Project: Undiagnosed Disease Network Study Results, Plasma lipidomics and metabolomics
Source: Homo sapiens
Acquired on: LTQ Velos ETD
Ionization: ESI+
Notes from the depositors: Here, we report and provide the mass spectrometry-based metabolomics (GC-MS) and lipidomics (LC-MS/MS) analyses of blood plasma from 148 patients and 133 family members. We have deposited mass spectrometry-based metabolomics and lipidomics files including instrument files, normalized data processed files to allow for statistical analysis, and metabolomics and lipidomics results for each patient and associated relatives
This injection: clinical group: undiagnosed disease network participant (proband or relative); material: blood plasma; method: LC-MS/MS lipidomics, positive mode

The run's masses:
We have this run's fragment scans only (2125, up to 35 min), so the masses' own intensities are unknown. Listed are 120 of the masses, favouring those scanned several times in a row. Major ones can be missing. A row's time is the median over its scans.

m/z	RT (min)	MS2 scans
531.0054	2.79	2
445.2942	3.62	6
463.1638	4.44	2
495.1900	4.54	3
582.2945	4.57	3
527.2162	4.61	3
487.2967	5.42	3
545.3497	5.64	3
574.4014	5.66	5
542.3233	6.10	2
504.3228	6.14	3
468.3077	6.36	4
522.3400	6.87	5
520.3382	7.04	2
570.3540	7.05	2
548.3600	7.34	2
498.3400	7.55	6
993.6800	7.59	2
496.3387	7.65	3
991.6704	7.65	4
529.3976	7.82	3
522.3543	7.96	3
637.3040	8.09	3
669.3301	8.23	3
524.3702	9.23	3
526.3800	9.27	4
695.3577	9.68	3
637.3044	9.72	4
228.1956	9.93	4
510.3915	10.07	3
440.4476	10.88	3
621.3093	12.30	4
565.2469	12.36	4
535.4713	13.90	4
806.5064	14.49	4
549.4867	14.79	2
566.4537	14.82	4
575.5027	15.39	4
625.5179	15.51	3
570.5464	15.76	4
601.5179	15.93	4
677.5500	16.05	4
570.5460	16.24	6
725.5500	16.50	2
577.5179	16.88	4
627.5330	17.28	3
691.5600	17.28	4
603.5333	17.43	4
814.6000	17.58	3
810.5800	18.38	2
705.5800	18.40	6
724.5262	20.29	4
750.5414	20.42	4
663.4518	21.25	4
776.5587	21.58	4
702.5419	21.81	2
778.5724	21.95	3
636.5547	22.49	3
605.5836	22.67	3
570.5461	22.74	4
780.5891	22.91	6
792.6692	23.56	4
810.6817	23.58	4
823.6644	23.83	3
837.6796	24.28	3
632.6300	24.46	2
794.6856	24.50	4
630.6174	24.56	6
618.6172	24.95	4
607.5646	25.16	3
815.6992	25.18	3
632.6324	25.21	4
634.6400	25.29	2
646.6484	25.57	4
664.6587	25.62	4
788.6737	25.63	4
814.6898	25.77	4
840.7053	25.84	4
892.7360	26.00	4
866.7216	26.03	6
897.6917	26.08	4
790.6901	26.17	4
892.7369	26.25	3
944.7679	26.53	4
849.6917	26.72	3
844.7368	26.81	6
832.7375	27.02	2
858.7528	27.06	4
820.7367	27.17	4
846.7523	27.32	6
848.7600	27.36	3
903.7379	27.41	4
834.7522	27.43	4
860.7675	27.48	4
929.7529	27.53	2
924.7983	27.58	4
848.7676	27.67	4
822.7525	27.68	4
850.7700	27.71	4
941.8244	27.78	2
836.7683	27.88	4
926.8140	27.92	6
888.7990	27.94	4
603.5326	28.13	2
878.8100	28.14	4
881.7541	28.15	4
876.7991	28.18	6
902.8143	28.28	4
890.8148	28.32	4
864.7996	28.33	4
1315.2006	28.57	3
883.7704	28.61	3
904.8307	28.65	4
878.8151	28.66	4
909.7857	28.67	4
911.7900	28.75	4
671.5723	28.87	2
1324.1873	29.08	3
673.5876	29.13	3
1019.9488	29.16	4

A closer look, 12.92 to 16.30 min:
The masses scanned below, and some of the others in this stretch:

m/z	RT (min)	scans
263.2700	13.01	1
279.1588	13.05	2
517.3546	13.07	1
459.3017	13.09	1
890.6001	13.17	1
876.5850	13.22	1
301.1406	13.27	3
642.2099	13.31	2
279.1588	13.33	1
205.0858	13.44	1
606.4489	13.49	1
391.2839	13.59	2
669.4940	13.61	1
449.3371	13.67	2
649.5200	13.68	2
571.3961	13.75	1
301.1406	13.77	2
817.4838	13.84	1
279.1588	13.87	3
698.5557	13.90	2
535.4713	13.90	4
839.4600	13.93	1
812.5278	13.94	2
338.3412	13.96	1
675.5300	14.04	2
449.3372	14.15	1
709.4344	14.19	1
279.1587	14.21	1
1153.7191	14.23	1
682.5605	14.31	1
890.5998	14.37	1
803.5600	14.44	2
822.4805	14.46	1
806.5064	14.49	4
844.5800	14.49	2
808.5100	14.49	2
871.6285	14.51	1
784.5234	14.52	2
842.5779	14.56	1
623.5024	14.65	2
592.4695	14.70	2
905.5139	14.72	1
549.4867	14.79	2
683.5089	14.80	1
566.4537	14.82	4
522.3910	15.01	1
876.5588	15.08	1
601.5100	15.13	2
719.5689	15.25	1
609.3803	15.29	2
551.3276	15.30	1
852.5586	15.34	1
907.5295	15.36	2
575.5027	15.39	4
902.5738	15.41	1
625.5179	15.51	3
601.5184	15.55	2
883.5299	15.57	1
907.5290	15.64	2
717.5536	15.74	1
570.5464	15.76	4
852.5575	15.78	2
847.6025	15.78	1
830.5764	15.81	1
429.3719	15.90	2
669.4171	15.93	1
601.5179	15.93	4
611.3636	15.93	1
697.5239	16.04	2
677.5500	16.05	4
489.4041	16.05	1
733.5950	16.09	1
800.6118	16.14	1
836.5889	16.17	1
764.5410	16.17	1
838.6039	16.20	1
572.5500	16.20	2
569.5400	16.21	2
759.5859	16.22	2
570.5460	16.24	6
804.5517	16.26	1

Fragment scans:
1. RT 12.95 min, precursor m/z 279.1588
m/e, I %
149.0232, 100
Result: C16H23O4+; most likely C16H22O4 as [M+H]+. No structure assigned. (p = 0.77).
Ranked candidates for C16H22O4 [M+H]+: Dibutyl phthalate, CCCCOC(=O)c1ccccc1C(=O)OCCCC 0.27 | Diisobutyl phthalate, CC(C)COC(=O)c1ccccc1C(=O)OCC(C)C 0.07 | Octyl hydrogen phthalate, CCCCCCCCOC(=O)c1ccccc1C(=O)O 0.06 | none of these 0.60
Fragment ions: 149.0232 C8H5O3+ (C8H18O lost)

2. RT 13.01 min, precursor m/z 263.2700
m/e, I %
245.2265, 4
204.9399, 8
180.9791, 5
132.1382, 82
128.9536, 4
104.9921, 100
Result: Tentative composition C14H35N2O2+. A better scan would help confirm this. Much of the strong signal is not assigned to this ion.

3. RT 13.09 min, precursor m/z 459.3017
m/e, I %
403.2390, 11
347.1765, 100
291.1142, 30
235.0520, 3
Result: Tentative composition C28H44O3P+. (p = 0.78). Likely class: Benzene and substituted derivatives.
Ranked candidates for C28H43O3P [M+H]+: bis(2,4-ditert-butylphenyl) hydrogen phosphite, CC(C)(C)c1ccc(OP(O)Oc2ccc(C(C)(C)C)cc2C(C)(C)C)c(C(C)(C)C)c1 0.45 | none of these 0.55
Fragment ions: 403.2390 C24H36O3P+ (C4H8 lost) | 347.1765 C20H28O3P+ (C8H16 lost) | 291.1142 C16H20O3P+ (C12H24 lost)

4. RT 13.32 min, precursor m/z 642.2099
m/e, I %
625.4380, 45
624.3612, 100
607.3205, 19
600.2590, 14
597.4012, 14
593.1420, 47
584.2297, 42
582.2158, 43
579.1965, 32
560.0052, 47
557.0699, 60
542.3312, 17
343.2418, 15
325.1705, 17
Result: Reads as siloxane background ion. A better scan would help confirm this. (p = 0.93)

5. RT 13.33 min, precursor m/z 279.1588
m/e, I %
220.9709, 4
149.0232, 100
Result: C16H23O4+; most likely C16H22O4 as [M+H]+. No structure assigned. (p = 0.96). Likely class: Benzene and substituted derivatives.
Fragment ions: 149.0232 C8H5O3+ (C8H18O lost)

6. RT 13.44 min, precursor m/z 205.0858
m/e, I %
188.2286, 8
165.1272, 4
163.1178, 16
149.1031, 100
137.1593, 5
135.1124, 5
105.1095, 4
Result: Tentative composition C12H13O3+. A better scan would help confirm this. Much of the strong signal is not assigned to this ion.

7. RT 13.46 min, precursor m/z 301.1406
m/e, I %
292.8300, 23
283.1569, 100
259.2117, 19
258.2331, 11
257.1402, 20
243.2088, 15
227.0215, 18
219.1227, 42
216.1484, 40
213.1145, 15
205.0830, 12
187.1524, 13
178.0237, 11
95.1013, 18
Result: Ion formula C16H22NaO4+; adduct and structure open. Another ion of the same compound would help confirm this. Much of the strong signal is not assigned to this ion.

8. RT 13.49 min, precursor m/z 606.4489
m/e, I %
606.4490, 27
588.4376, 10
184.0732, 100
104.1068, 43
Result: lysophosphatidylcholine; LPC 24:1; C32H64NO7P; [M+H]+.
Fragment ions: 606.4490 C32H65NO7P+ precursor | 588.4376 C32H63NO6P+ (H2O lost) | 184.0732 C5H15NO4P+ | 104.1068 C5H14NO+

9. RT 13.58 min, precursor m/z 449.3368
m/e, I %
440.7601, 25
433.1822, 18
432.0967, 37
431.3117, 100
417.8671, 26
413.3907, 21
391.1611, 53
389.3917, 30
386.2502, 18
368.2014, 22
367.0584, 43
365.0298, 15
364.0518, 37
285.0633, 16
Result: Tentative composition C26H45N2O4+. A better scan would help confirm this. Much of the strong signal is not assigned to this ion.

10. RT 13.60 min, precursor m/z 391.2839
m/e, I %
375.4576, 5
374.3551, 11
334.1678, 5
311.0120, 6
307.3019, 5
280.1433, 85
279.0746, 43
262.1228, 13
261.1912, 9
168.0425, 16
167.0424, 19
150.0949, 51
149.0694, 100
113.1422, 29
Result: Tentative composition C24H39O4+. A better scan would help confirm this. Much of the strong signal is not assigned to this ion.

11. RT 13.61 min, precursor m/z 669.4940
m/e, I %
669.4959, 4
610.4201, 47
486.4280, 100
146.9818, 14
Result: A weak lead: SM 30:1;O2, C35H71N2O6P, [M+Na]+. (p = 0.54).
Fragment ions: 669.4959 C35H71N2NaO6P+ precursor | 610.4201 C32H62NNaO6P+ (C3H9N lost) | 146.9818 C2H5NaO4P+

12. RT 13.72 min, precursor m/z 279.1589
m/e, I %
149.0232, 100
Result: C16H23O4+; most likely C16H22O4 as [M+H]+. No structure assigned. (p = 0.97). Likely class: Benzene and substituted derivatives.
Fragment ions: 149.0232 C8H5O3+ (C8H18O lost)

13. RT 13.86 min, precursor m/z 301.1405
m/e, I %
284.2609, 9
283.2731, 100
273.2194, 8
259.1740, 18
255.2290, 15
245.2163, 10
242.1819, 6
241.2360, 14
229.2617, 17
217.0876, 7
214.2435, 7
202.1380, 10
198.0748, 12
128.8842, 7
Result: Ion formula C16H22NaO4+; adduct and structure open. Another ion of the same compound would help confirm this. Much of the strong signal is not assigned to this ion.

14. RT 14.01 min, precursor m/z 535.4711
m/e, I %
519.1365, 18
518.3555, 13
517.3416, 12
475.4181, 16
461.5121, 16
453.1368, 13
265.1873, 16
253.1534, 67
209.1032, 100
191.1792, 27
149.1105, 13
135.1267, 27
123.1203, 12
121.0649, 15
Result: Ion formula C34H63O4+; adduct and structure open. A better scan would help confirm this. Much of the strong signal is not assigned to this ion.

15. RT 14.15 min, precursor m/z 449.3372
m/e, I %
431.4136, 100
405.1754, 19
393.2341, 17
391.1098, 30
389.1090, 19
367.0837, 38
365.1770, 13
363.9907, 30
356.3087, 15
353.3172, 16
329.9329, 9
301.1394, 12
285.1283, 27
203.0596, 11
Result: Tentative composition C26H45N2O4+. A better scan would help confirm this. Much of the strong signal is not assigned to this ion.

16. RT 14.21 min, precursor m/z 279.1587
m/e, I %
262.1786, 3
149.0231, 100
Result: C16H23O4+; most likely C16H22O4 as [M+H]+. No structure assigned. (p = 0.89). Likely class: Benzene and substituted derivatives. A better scan would help confirm this.
Fragment ions: 149.0231 C8H5O3+ (C8H18O lost)

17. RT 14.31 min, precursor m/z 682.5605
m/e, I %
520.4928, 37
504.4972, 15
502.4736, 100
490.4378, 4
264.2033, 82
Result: Ion formula C40H76NO7+; adduct and structure open. A better scan would help confirm this.

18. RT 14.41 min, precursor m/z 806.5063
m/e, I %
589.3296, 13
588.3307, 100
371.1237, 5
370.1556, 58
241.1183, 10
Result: C48H69N3NaO6+; most likely C48H69N3O6 as [M+Na]+. No structure assigned. A better scan would help confirm this. (p = 0.75).
Fragment ions: 589.3296 C38H46NaO4+ | 241.1183 C11H17N2O4+

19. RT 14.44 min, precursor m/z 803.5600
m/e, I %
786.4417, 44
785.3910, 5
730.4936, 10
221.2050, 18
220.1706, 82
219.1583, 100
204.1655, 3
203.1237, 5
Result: Tentative composition C48H73N4O6+. What was isolated is the M+2 isotope of that ion.

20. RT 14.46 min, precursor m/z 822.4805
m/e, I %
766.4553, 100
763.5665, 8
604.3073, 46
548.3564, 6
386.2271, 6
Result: Elutes with scan 18, and together they fit one molecule, C48H69N3O6, as [M+Na]+ there and [M+K]+ here. [M+K]+ of C48H69N3O6; a weak lead is Irganox 3114, CC(C)(C)c1cc(Cn2c(=O)n(Cc3cc(C(C)(C)C)c(O)c(C(C)(C)C)c3)c(=O)n(Cc3cc(C(C)(C)C)c(O)c(C(C)(C)C)c3)c2=O)cc(C(C)(C)C)c1O or something close to it. Another ion of the same compound would help confirm this. (p = 0.51).
Fragment ions: 766.4553 C45H65KN3O5+ (C3H4O lost) | 604.3073 C37H45KN2O3+• | 386.2271 C18H32N3O6+

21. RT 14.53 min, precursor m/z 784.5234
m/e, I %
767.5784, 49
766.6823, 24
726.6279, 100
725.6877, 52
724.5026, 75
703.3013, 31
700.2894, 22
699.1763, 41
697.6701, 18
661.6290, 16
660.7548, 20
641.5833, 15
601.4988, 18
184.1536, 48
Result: Comes out with scan 20, and the two masses fit one molecule, C48H69N3O6, as [M+K]+ there and [M+H]+ here. Without that clue: Tentative composition C46H75NO7P+. A better scan would help confirm this. Much of the strong signal is not assigned to this ion.

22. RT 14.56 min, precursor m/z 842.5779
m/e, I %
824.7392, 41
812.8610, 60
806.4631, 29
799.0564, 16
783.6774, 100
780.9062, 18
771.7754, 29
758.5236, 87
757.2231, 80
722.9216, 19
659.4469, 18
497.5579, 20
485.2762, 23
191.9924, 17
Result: Tentative composition C50H76N5O6+. Another ion of the same compound would help confirm this.

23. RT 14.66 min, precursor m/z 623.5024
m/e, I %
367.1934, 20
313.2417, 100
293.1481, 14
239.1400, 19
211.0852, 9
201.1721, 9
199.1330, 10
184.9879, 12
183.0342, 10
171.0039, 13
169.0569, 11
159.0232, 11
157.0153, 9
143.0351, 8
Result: Ion formula C41H67O4+; adduct and structure open. A better scan would help confirm this. Much of the strong signal is not assigned to this ion.

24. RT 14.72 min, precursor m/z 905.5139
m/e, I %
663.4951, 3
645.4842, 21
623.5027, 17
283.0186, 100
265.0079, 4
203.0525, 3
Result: Lipid PI 38:6 (C47H79O13P, [M+Na]+); chains and positions are not fixed. (p = 0.98).
Fragment ions: 283.0186 C6H13NaO9P+ | 265.0079 C6H11NaO8P+

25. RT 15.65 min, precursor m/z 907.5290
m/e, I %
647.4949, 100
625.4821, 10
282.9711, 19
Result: C47H81NaO13P+; most likely C47H81O13P as [M+Na]+. No structure assigned. (p = 0.91) Likely class: Glycerophospholipids. A better scan would help confirm this.

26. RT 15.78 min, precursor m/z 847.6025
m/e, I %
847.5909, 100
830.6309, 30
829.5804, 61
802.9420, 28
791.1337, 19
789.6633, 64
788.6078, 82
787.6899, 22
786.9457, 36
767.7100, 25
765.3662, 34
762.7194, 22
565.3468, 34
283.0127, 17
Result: Tentative composition C48H83N2O10+. A better scan would help confirm this. Much of the strong signal is not assigned to this ion.

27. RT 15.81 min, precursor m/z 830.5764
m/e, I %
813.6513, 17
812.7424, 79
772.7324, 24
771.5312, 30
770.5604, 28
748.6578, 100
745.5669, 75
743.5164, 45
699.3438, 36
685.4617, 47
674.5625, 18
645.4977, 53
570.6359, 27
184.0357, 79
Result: Tentative composition C48H80NO10+. Another ion of the same compound would help confirm this.

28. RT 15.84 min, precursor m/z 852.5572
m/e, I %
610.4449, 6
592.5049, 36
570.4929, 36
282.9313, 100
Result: Tentative composition C48H79NNaO10+. Another ion of the same compound would help confirm this. Much of the strong signal is not assigned to this ion.

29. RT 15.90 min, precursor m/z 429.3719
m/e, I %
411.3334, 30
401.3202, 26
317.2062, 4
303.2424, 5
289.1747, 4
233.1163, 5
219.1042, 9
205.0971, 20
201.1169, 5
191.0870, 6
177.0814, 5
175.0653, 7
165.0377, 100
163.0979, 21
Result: Ion formula C29H49O2+; adduct and structure open. A better scan would help confirm this. Much of the strong signal is not assigned to this ion.

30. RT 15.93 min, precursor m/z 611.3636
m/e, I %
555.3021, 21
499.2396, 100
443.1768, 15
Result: Tentative composition C40H52O3P+. (p = 0.66).
Ranked candidates for C40H51O3P [M+H]+: CC(C)(C)c1ccc(OP(Oc2ccc(-c3ccccc3)cc2)Oc2ccc(C(C)(C)C)cc2C(C)(C)C)c(C(C)(C)C)c1 (in silico) 0.10 | none of these 0.90
Fragment ions: 555.3021 C36H44O3P+ (C4H8 lost) | 499.2396 C32H36O3P+ (C8H16 lost) | 443.1768 C28H28O3P+ (C12H24 lost)

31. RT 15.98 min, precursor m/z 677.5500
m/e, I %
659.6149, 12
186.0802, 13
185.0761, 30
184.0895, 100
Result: Reads as inorganic or metal-containing ion. A better scan would help confirm this. (p = 0.78)

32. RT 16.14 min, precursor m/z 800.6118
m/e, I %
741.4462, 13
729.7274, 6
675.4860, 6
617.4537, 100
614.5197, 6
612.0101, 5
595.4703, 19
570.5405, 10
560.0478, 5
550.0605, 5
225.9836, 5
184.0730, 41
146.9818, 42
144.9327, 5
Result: C45H87NO8P+; most likely C45H86NO8P as [M+H]+. No structure assigned. (p = 0.81). Likely class: Glycerophospholipids. A better scan would help confirm this.
Fragment ions: 617.4537 C34H66O7P+ (C11H21NO lost) | 595.4703 C32H68O7P+ | 184.0730 C5H15NO4P+

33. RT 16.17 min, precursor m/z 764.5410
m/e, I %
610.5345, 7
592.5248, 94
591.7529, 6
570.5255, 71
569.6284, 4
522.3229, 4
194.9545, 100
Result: Tentative composition C40H79NO10P+. A better scan would help confirm this.

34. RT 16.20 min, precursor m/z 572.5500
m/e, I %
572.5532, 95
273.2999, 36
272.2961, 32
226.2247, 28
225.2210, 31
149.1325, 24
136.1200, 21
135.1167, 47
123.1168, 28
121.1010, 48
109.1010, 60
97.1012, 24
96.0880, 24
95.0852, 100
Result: Fragments with one fitting formula: 149.1325 C11H17+, 135.1167 C10H15+, 123.1168 C9H15+, 121.1010 C9H13+, 109.1010 C8H13+, 97.1012 C7H13+, 95.0852 C7H11+.

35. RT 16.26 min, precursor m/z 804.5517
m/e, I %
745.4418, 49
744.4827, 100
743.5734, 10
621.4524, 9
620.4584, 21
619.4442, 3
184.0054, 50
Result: Ion formula C46H79NO8P+; adduct and structure open. A better scan would help confirm this. Much of the strong signal is not assigned to this ion.

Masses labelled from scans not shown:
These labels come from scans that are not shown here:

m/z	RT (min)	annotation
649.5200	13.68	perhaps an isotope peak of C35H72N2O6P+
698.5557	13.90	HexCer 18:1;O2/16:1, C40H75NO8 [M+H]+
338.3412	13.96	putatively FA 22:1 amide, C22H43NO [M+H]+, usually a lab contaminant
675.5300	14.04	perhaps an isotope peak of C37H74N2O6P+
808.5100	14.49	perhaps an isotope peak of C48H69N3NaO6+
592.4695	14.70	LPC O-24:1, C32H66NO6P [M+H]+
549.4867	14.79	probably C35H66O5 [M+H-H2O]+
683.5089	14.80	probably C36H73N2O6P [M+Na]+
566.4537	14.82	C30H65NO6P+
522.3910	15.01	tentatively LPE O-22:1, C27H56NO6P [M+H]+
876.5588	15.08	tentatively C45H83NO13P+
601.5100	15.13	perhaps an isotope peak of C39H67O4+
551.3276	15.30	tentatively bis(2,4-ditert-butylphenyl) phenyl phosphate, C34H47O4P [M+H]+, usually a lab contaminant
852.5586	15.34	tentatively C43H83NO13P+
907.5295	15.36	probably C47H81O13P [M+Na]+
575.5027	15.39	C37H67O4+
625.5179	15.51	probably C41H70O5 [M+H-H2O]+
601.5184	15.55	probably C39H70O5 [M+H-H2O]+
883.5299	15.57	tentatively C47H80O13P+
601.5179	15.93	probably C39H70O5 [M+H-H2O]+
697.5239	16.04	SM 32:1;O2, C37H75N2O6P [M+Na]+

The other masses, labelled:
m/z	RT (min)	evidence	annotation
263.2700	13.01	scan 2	tentatively C14H35N2O2+ (the spectrum may be mixed)
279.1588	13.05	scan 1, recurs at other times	probably C16H22O4 [M+H]+ (perhaps background, or a peak's tail)
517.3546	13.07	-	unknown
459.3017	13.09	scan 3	tentatively C28H44O3P+
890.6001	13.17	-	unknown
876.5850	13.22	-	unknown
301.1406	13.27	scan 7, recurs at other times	probably C16H22NaO4+ (the spectrum may be mixed) (perhaps background, or a peak's tail)
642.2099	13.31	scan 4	probably a siloxane background ion
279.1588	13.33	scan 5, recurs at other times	probably C16H22O4 [M+H]+ (perhaps background, or a peak's tail)
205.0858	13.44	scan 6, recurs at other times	tentatively C12H13O3+ (the spectrum may be mixed) (perhaps background, or a peak's tail)
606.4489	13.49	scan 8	LPC 24:1, C32H64NO7P [M+H]+
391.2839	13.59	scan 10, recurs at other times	tentatively C24H39O4+ (the spectrum may be mixed) (perhaps background, or a peak's tail)
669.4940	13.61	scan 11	tentatively SM 30:1;O2, C35H71N2O6P [M+Na]+
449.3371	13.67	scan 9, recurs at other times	tentatively C26H45N2O4+ (the spectrum may be mixed) (perhaps background, or a peak's tail)
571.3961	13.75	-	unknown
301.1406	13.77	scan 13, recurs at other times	probably C16H22NaO4+ (the spectrum may be mixed) (perhaps background, or a peak's tail)
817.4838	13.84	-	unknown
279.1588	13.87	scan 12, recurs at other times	probably C16H22O4 [M+H]+ (perhaps background, or a peak's tail)
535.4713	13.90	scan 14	probably C34H63O4+ (the spectrum may be mixed)
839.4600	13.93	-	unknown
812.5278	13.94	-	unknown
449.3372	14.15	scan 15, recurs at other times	tentatively C26H45N2O4+ (the spectrum may be mixed) (perhaps background, or a peak's tail)
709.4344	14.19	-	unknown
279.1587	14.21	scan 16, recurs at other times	probably C16H22O4 [M+H]+ (perhaps background, or a peak's tail)
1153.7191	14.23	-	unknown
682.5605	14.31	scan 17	probably C40H76NO7+
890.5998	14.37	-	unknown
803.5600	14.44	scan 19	perhaps an isotope peak of C48H73N4O6+
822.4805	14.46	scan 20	tentatively Irganox 3114 or an isomer, C48H69N3O6 [M+K]+, usually a lab contaminant
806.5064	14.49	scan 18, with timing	probably [M+Na]+ of the molecule that gives 822.4805 (tentatively Irganox 3114 or an isomer), usually a lab contaminant
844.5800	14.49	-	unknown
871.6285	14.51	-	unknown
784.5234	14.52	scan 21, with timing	tentatively C46H75NO7P+ (the spectrum may be mixed), though it may just be [M+H]+ of the molecule that gives 822.4805 (tentatively Irganox 3114 or an isomer), usually a lab contaminant
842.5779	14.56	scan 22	tentatively C50H76N5O6+
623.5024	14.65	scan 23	probably C41H67O4+ (the spectrum may be mixed)
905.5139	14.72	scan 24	PI 38:6, C47H79O13P [M+Na]+
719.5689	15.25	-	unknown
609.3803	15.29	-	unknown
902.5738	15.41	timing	probably [M+NH4]+ of the molecule that gives 907.5295 (C47H81O13P)
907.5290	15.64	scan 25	probably C47H81O13P [M+Na]+
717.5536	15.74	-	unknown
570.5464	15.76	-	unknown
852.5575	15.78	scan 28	tentatively C48H79NNaO10+ (the spectrum may be mixed)
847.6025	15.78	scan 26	tentatively C48H83N2O10+ (the spectrum may be mixed)
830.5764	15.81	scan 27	tentatively C48H80NO10+
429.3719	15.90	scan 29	probably C29H49O2+ (the spectrum may be mixed)
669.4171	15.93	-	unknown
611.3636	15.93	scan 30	tentatively C40H52O3P+
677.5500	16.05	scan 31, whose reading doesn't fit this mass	unknown
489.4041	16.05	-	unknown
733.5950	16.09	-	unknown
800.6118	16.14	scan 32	probably C45H86NO8P [M+H]+
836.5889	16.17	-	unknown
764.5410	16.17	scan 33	tentatively C40H79NO10P+
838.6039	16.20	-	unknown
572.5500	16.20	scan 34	unknown
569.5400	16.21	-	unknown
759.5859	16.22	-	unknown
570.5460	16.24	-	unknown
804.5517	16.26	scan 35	probably C46H79NO8P+ (the spectrum may be mixed)

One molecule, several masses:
- At 14.46 min, 2 masses probably come from one molecule, tentatively Irganox 3114 or an isomer (C48H69N3O6), usually a lab contaminant: 822.4805 [M+K]+ and 806.5064 [M+Na]+.
- At 15.36 min, 2 masses probably come from one molecule, C47H81O13P: 907.5295 [M+Na]+ and 902.5738 [M+NH4]+.